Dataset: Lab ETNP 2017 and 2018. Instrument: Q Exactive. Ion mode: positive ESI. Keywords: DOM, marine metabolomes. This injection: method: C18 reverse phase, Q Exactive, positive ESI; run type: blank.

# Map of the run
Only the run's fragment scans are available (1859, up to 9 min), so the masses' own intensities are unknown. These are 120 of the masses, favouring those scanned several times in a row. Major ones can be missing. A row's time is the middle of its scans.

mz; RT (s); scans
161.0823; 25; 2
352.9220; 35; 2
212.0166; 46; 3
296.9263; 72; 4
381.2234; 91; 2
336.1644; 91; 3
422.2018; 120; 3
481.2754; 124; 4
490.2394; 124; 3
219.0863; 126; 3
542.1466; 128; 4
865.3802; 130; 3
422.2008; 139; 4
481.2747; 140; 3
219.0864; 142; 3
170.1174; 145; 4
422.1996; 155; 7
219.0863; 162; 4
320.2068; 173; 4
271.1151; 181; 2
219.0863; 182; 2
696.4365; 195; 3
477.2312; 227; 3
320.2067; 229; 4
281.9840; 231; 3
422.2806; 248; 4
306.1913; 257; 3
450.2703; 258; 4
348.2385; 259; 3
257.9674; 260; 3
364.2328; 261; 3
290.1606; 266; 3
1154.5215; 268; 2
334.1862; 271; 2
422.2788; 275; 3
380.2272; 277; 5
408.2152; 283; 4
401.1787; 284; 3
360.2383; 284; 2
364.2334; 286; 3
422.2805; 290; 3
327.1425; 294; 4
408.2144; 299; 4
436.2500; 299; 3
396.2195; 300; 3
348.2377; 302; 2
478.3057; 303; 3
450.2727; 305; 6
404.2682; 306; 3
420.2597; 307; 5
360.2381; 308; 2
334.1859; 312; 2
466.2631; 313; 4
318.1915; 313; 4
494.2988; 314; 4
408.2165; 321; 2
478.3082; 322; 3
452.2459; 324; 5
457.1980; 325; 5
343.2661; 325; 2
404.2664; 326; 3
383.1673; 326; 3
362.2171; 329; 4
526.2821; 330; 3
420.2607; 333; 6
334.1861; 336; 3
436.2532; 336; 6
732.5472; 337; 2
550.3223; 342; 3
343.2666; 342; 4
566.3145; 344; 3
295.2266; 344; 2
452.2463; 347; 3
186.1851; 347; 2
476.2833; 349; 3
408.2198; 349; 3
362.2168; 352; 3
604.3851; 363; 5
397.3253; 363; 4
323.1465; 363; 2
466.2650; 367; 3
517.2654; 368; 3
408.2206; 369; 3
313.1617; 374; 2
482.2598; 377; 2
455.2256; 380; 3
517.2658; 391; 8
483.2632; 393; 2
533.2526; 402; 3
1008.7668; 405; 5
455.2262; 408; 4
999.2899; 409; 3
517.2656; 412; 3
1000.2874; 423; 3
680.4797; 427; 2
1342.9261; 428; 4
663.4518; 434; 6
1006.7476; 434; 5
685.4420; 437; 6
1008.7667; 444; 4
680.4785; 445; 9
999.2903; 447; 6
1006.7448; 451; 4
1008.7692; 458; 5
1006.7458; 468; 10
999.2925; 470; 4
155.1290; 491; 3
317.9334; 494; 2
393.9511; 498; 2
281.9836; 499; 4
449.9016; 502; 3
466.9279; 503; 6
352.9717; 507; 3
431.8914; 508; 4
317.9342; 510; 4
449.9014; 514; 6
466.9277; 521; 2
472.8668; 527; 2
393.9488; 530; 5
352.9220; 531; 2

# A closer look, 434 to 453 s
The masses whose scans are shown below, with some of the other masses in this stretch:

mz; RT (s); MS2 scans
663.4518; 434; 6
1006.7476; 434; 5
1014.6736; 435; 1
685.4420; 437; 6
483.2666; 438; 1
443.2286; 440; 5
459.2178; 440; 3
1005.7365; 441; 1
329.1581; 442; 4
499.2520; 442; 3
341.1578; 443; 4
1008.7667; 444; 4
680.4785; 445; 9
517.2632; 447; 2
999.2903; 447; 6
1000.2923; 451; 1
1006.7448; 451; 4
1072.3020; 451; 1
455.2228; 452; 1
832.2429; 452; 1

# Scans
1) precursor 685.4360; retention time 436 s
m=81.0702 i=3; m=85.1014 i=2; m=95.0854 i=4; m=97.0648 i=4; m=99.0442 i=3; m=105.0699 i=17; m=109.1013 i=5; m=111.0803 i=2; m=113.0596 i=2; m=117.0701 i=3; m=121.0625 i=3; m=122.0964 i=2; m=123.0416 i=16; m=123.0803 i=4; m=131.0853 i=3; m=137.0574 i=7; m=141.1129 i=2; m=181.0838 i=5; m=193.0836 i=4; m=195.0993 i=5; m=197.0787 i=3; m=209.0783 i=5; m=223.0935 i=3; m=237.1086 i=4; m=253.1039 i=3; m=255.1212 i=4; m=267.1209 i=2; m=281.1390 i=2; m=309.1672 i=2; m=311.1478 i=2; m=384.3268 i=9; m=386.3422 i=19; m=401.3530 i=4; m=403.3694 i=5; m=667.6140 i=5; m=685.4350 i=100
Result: Composition C42H63NaO4P+; not identified further. This ion alone may not settle the call.

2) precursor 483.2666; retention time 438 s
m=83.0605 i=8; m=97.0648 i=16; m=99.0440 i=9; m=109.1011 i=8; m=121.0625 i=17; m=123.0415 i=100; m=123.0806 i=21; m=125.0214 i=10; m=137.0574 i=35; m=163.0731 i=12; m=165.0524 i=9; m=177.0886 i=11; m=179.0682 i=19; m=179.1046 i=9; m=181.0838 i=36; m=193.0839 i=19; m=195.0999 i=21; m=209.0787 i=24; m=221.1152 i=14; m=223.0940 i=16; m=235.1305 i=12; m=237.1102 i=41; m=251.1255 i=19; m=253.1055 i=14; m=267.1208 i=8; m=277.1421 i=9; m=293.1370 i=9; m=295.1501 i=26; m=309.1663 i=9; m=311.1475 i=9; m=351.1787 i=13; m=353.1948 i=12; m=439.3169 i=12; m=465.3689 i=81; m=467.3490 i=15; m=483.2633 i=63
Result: Low-mass fragments fit 109.1011 C8H13+, 99.0440 C5H7O2+, 97.0648 C6H9O+, 83.0605 C4H7N2+.

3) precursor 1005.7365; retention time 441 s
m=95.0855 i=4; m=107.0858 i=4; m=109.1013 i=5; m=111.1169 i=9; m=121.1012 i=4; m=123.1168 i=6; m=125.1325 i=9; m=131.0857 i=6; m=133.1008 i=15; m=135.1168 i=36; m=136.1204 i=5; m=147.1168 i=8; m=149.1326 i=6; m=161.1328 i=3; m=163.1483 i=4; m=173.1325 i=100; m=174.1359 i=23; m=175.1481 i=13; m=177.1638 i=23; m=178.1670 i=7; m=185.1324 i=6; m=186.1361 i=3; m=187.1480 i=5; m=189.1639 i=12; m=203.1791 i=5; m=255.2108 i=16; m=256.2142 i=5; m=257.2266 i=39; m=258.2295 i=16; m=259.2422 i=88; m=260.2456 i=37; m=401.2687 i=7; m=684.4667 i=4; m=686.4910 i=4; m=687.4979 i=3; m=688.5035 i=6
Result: Low-mass fragments fit 173.1325 C13H17+, 149.1326 C11H17+, 147.1168 C11H15+, 135.1168 C10H15+, 133.1008 C10H13+, 131.0857 C10H11+, 125.1325 C9H17+, 123.1168 C9H15+, 111.1169 C8H15+, 109.1013 C8H13+.

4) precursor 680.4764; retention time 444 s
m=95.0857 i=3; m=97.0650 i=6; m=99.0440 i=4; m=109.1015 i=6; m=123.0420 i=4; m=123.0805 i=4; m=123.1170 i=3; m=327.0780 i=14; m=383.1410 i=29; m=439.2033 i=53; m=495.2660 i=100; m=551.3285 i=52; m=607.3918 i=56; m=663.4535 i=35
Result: [M+NH4]+ of C42H63O4P, probably Tris(2,4-di-tert-butylphenyl)phosphate, CC(C)(C)c1ccc(OP(=O)(Oc2ccc(C(C)(C)C)cc2C(C)(C)C)Oc2ccc(C(C)(C)C)cc2C(C)(C)C)c(C(C)(C)C)c1.
Chance of each structure for C42H63O4P [M+NH4]+:
- Tris(2,4-di-tert-butylphenyl)phosphate, CC(C)(C)c1ccc(OP(=O)(Oc2ccc(C(C)(C)C)cc2C(C)(C)C)Oc2ccc(C(C)(C)C)cc2C(C)(C)C)c(C(C)(C)C)c1 82%
- something else 18%
Peak formulas, by exact mass:
- 97.0650 C6H9O+
- 109.1015 C8H13+
- 327.0780 C18H16O4P+
- 383.1410 C22H24O4P+
- 439.2033 C26H32O4P+
- 495.2660 C30H40O4P+
- 551.3285 C34H48O4P+
- 607.3918 C38H56O4P+ loss of C4H11N
- 663.4535 C42H64O4P+ loss of NH3

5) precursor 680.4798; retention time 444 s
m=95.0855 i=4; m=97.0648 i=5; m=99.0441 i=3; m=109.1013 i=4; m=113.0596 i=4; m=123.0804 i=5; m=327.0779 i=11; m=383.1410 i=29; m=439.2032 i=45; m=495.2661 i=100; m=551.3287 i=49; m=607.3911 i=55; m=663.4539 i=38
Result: [M+NH4]+ of C42H63O4P, probably Tris(2,4-di-tert-butylphenyl)phosphate, CC(C)(C)c1ccc(OP(=O)(Oc2ccc(C(C)(C)C)cc2C(C)(C)C)Oc2ccc(C(C)(C)C)cc2C(C)(C)C)c(C(C)(C)C)c1.
Chance of each structure for C42H63O4P [M+NH4]+:
- Tris(2,4-di-tert-butylphenyl)phosphate, CC(C)(C)c1ccc(OP(=O)(Oc2ccc(C(C)(C)C)cc2C(C)(C)C)Oc2ccc(C(C)(C)C)cc2C(C)(C)C)c(C(C)(C)C)c1 82%
- something else 18%
Peak formulas, by exact mass:
- 97.0648 C6H9O+
- 109.1013 C8H13+
- 327.0779 C18H16O4P+
- 383.1410 C22H24O4P+
- 439.2032 C26H32O4P+
- 495.2661 C30H40O4P+
- 551.3287 C34H48O4P+
- 607.3911 C38H56O4P+ loss of C4H11N
- 663.4539 C42H64O4P+ loss of NH3

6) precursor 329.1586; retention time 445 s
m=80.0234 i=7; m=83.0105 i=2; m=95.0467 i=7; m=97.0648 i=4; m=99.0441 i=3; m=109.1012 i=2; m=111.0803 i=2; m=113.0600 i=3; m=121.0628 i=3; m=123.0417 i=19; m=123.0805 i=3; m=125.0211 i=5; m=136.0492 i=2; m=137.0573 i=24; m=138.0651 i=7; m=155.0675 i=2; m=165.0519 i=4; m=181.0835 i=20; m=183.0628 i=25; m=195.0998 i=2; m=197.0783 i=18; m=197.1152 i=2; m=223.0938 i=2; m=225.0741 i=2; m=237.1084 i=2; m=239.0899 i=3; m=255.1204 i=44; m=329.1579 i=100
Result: Ion C14H26NaO7+, likely [M+Na]+ of C14H26O7; structure open.
Peak formulas, by exact mass:
- 83.0105 C2H4NaO2+
- 95.0467 C4H8NaO+
- 97.0648 C6H9O+
- 99.0441 C5H7O2+
- 111.0803 C7H11O+
- 113.0600 C6H9O2+
- 121.0628 C6H10NaO+
- 123.0417 C5H8NaO2+
- 125.0211 C4H6NaO3+
- 137.0573 C6H10NaO2+
- 155.0675 C6H12NaO3+
- 165.0519 C7H10NaO3+
- 181.0835 C8H14NaO3+
- 183.0628 C7H12NaO4+
- 195.0998 C9H16NaO3+
- 197.0783 C8H14NaO4+
- 239.0899 C10H16NaO5+ loss of C4H10O2
- 255.1204 C11H20NaO5+ loss of C3H6O2
- 329.1579 C14H26NaO7+ (precursor)

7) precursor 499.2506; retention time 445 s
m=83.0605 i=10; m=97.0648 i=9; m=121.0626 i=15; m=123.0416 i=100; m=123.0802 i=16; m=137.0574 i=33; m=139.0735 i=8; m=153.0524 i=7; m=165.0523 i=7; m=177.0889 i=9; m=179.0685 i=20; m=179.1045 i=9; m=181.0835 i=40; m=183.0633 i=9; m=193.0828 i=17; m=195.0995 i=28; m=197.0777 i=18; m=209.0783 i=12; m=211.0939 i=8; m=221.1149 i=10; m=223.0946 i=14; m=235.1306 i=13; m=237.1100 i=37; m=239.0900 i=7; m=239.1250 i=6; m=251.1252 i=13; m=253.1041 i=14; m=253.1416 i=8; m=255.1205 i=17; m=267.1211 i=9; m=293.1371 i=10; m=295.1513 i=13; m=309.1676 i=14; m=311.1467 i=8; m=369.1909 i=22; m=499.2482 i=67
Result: Low-mass fragments fit 97.0648 C6H9O+, 83.0605 C4H7N2+. Tentative formulas, best first: C21H35N6O8+, score 0.11.

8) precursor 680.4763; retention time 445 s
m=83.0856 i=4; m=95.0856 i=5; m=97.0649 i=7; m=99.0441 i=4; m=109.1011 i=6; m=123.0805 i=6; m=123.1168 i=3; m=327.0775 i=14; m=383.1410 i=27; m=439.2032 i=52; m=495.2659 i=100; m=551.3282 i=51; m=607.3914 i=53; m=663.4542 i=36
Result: [M+NH4]+ of C42H63O4P, probably Tris(2,4-di-tert-butylphenyl)phosphate, CC(C)(C)c1ccc(OP(=O)(Oc2ccc(C(C)(C)C)cc2C(C)(C)C)Oc2ccc(C(C)(C)C)cc2C(C)(C)C)c(C(C)(C)C)c1.
Chance of each structure for C42H63O4P [M+NH4]+:
- Tris(2,4-di-tert-butylphenyl)phosphate, CC(C)(C)c1ccc(OP(=O)(Oc2ccc(C(C)(C)C)cc2C(C)(C)C)Oc2ccc(C(C)(C)C)cc2C(C)(C)C)c(C(C)(C)C)c1 82%
- something else 18%
Peak formulas, by exact mass:
- 95.0856 C7H11+
- 97.0649 C6H9O+
- 109.1011 C8H13+
- 327.0775 C18H16O4P+
- 383.1410 C22H24O4P+
- 439.2032 C26H32O4P+
- 495.2659 C30H40O4P+
- 551.3282 C34H48O4P+
- 607.3914 C38H56O4P+ loss of C4H11N
- 663.4542 C42H64O4P+ loss of NH3

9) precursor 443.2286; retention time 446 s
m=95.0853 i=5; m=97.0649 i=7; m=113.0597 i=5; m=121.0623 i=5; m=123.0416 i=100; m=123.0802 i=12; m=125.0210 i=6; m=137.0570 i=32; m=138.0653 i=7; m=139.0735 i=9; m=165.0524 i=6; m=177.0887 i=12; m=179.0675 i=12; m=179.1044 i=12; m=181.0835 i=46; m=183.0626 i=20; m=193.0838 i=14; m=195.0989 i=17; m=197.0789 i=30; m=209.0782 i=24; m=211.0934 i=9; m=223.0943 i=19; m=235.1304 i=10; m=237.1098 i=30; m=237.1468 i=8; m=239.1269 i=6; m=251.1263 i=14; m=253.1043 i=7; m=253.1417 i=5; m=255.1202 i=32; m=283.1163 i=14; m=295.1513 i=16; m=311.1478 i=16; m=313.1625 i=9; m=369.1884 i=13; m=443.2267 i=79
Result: Low-mass fragments fit 113.0597 C6H9O2+, 97.0649 C6H9O+, 95.0853 C7H11+.

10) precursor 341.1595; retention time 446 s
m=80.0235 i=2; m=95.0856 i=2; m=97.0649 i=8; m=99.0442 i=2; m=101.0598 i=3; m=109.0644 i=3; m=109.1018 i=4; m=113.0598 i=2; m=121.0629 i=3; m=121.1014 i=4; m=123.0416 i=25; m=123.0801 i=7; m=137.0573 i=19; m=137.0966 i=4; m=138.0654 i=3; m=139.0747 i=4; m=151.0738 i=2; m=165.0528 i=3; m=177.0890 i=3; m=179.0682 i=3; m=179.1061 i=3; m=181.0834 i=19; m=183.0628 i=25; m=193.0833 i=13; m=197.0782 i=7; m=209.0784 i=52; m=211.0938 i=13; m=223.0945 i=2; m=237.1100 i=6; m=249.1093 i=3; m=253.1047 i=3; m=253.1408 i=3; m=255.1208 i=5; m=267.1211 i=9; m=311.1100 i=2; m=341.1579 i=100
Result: Low-mass fragments fit 137.0966 C9H13O+, 121.1014 C9H13+, 109.1018 C8H13+, 101.0598 C5H9O2+, 97.0649 C6H9O+.

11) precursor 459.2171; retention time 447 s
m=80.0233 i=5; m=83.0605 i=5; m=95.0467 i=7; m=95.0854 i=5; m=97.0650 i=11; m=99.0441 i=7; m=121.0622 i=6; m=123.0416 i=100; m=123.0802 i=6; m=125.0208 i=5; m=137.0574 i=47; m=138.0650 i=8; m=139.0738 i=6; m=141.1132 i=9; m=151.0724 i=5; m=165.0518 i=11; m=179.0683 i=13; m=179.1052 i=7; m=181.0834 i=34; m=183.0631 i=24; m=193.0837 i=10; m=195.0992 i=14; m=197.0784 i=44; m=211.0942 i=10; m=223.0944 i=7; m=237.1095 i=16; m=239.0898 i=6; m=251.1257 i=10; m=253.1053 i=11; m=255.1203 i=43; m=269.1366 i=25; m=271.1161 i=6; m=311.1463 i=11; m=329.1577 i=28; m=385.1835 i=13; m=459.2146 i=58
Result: Reads as magnesium adduct ion (MgC16H38N3O8Cl+).

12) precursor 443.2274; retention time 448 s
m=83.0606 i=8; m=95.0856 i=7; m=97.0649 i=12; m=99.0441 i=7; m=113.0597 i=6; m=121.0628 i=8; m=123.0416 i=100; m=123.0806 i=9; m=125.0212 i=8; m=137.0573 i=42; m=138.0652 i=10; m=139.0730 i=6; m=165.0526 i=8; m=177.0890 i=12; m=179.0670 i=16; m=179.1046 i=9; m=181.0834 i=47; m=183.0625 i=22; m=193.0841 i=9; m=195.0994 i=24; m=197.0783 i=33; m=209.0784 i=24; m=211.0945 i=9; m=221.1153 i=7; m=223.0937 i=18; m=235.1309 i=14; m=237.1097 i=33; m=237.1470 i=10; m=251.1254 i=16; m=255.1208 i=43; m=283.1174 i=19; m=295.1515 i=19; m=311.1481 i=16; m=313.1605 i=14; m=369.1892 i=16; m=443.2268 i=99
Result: Ion C20H36NaO9+, likely [M+Na]+ of C20H36O9; structure open.
Peak formulas, by exact mass:
- 95.0856 C7H11+
- 97.0649 C6H9O+
- 99.0441 C5H7O2+
- 113.0597 C6H9O2+
- 121.0628 C6H10NaO+
- 123.0416 C5H8NaO2+
- 125.0212 C4H6NaO3+
- 137.0573 C6H10NaO2+
- 139.0730 C6H12NaO2+
- 165.0526 C7H10NaO3+
- 177.0890 C9H14NaO2+
- 179.0670 C8H12NaO3+
- 179.1046 C9H16NaO2+
- 181.0834 C8H14NaO3+
- 183.0625 C7H12NaO4+
- 193.0841 C9H14NaO3+
- 195.0994 C9H16NaO3+
- 197.0783 C8H14NaO4+
- 209.0784 C9H14NaO4+
- 211.0945 C9H16NaO4+
- 221.1153 C11H18NaO3+
- 223.0937 C10H16NaO4+
- 235.1309 C12H20NaO3+
- 237.1097 C11H18NaO4+
- 237.1470 C12H22NaO3+
- 251.1254 C12H20NaO4+
- 255.1208 C11H20NaO5+
- 295.1515 C14H24NaO5+
- 369.1892 C17H30NaO7+ loss of C3H6O2
- 443.2268 C20H36NaO9+ (precursor)

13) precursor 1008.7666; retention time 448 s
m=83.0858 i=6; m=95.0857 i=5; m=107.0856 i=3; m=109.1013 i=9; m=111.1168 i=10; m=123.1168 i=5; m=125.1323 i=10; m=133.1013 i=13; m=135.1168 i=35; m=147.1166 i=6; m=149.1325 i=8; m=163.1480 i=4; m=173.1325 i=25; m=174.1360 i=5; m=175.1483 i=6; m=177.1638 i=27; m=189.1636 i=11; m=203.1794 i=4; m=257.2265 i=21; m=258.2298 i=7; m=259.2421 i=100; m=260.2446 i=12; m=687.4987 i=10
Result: Low-mass fragments fit 173.1325 C13H17+, 149.1325 C11H17+, 147.1166 C11H15+, 135.1168 C10H15+, 133.1013 C10H13+, 125.1323 C9H17+, 111.1168 C8H15+, 109.1013 C8H13+, 83.0858 C6H11+.

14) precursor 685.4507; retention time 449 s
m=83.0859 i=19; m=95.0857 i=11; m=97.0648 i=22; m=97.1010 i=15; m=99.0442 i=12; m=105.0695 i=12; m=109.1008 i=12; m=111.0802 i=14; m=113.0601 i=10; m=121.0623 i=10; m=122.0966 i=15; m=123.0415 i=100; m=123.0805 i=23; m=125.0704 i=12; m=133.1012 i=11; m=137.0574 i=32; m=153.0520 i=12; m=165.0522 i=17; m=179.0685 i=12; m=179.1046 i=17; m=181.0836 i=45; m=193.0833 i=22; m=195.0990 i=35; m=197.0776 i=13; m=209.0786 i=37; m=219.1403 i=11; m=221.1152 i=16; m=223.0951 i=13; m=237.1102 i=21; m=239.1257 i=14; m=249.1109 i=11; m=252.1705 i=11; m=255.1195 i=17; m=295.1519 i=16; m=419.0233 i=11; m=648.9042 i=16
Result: Low-mass fragments fit 133.1012 C10H13+, 122.0966 C8H12N+, 113.0601 C6H9O2+, 111.0802 C7H11O+, 109.1008 C8H13+, 105.0695 C8H9+, 99.0442 C5H7O2+, 97.1010 C7H13+, 97.0648 C6H9O+, 95.0857 C7H11+, 83.0859 C6H11+.

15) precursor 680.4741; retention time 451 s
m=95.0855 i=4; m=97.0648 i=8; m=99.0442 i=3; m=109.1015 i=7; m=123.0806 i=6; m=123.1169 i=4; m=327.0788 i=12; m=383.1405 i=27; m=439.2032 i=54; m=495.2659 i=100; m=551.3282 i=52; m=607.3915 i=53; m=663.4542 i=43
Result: Low-mass fragments fit 109.1015 C8H13+, 97.0648 C6H9O+.

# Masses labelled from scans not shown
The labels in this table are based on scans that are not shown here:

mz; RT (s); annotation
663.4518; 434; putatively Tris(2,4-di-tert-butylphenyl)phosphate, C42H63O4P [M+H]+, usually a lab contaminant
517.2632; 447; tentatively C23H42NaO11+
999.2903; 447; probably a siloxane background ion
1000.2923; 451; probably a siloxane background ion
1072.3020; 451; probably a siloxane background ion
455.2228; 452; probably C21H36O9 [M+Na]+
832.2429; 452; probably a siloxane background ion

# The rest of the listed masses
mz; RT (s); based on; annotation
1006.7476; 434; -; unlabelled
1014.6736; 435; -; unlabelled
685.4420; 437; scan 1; probably C42H63NaO4P+
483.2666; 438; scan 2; unlabelled
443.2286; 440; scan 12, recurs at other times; probably C20H36O9 [M+Na]+ (perhaps background, or a peak's tail)
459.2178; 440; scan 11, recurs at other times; probably a magnesium adduct ion (perhaps background, or a peak's tail)
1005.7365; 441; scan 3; unlabelled
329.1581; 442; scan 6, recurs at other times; probably C14H26O7 [M+Na]+ (perhaps background, or a peak's tail)
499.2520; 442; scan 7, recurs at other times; unlabelled (perhaps background, or a peak's tail)
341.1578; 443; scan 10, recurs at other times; unlabelled (perhaps background, or a peak's tail)
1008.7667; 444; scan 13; unlabelled
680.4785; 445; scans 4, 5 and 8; likely Tris(2,4-di-tert-butylphenyl)phosphate, C42H63O4P [M+NH4]+, usually a lab contaminant
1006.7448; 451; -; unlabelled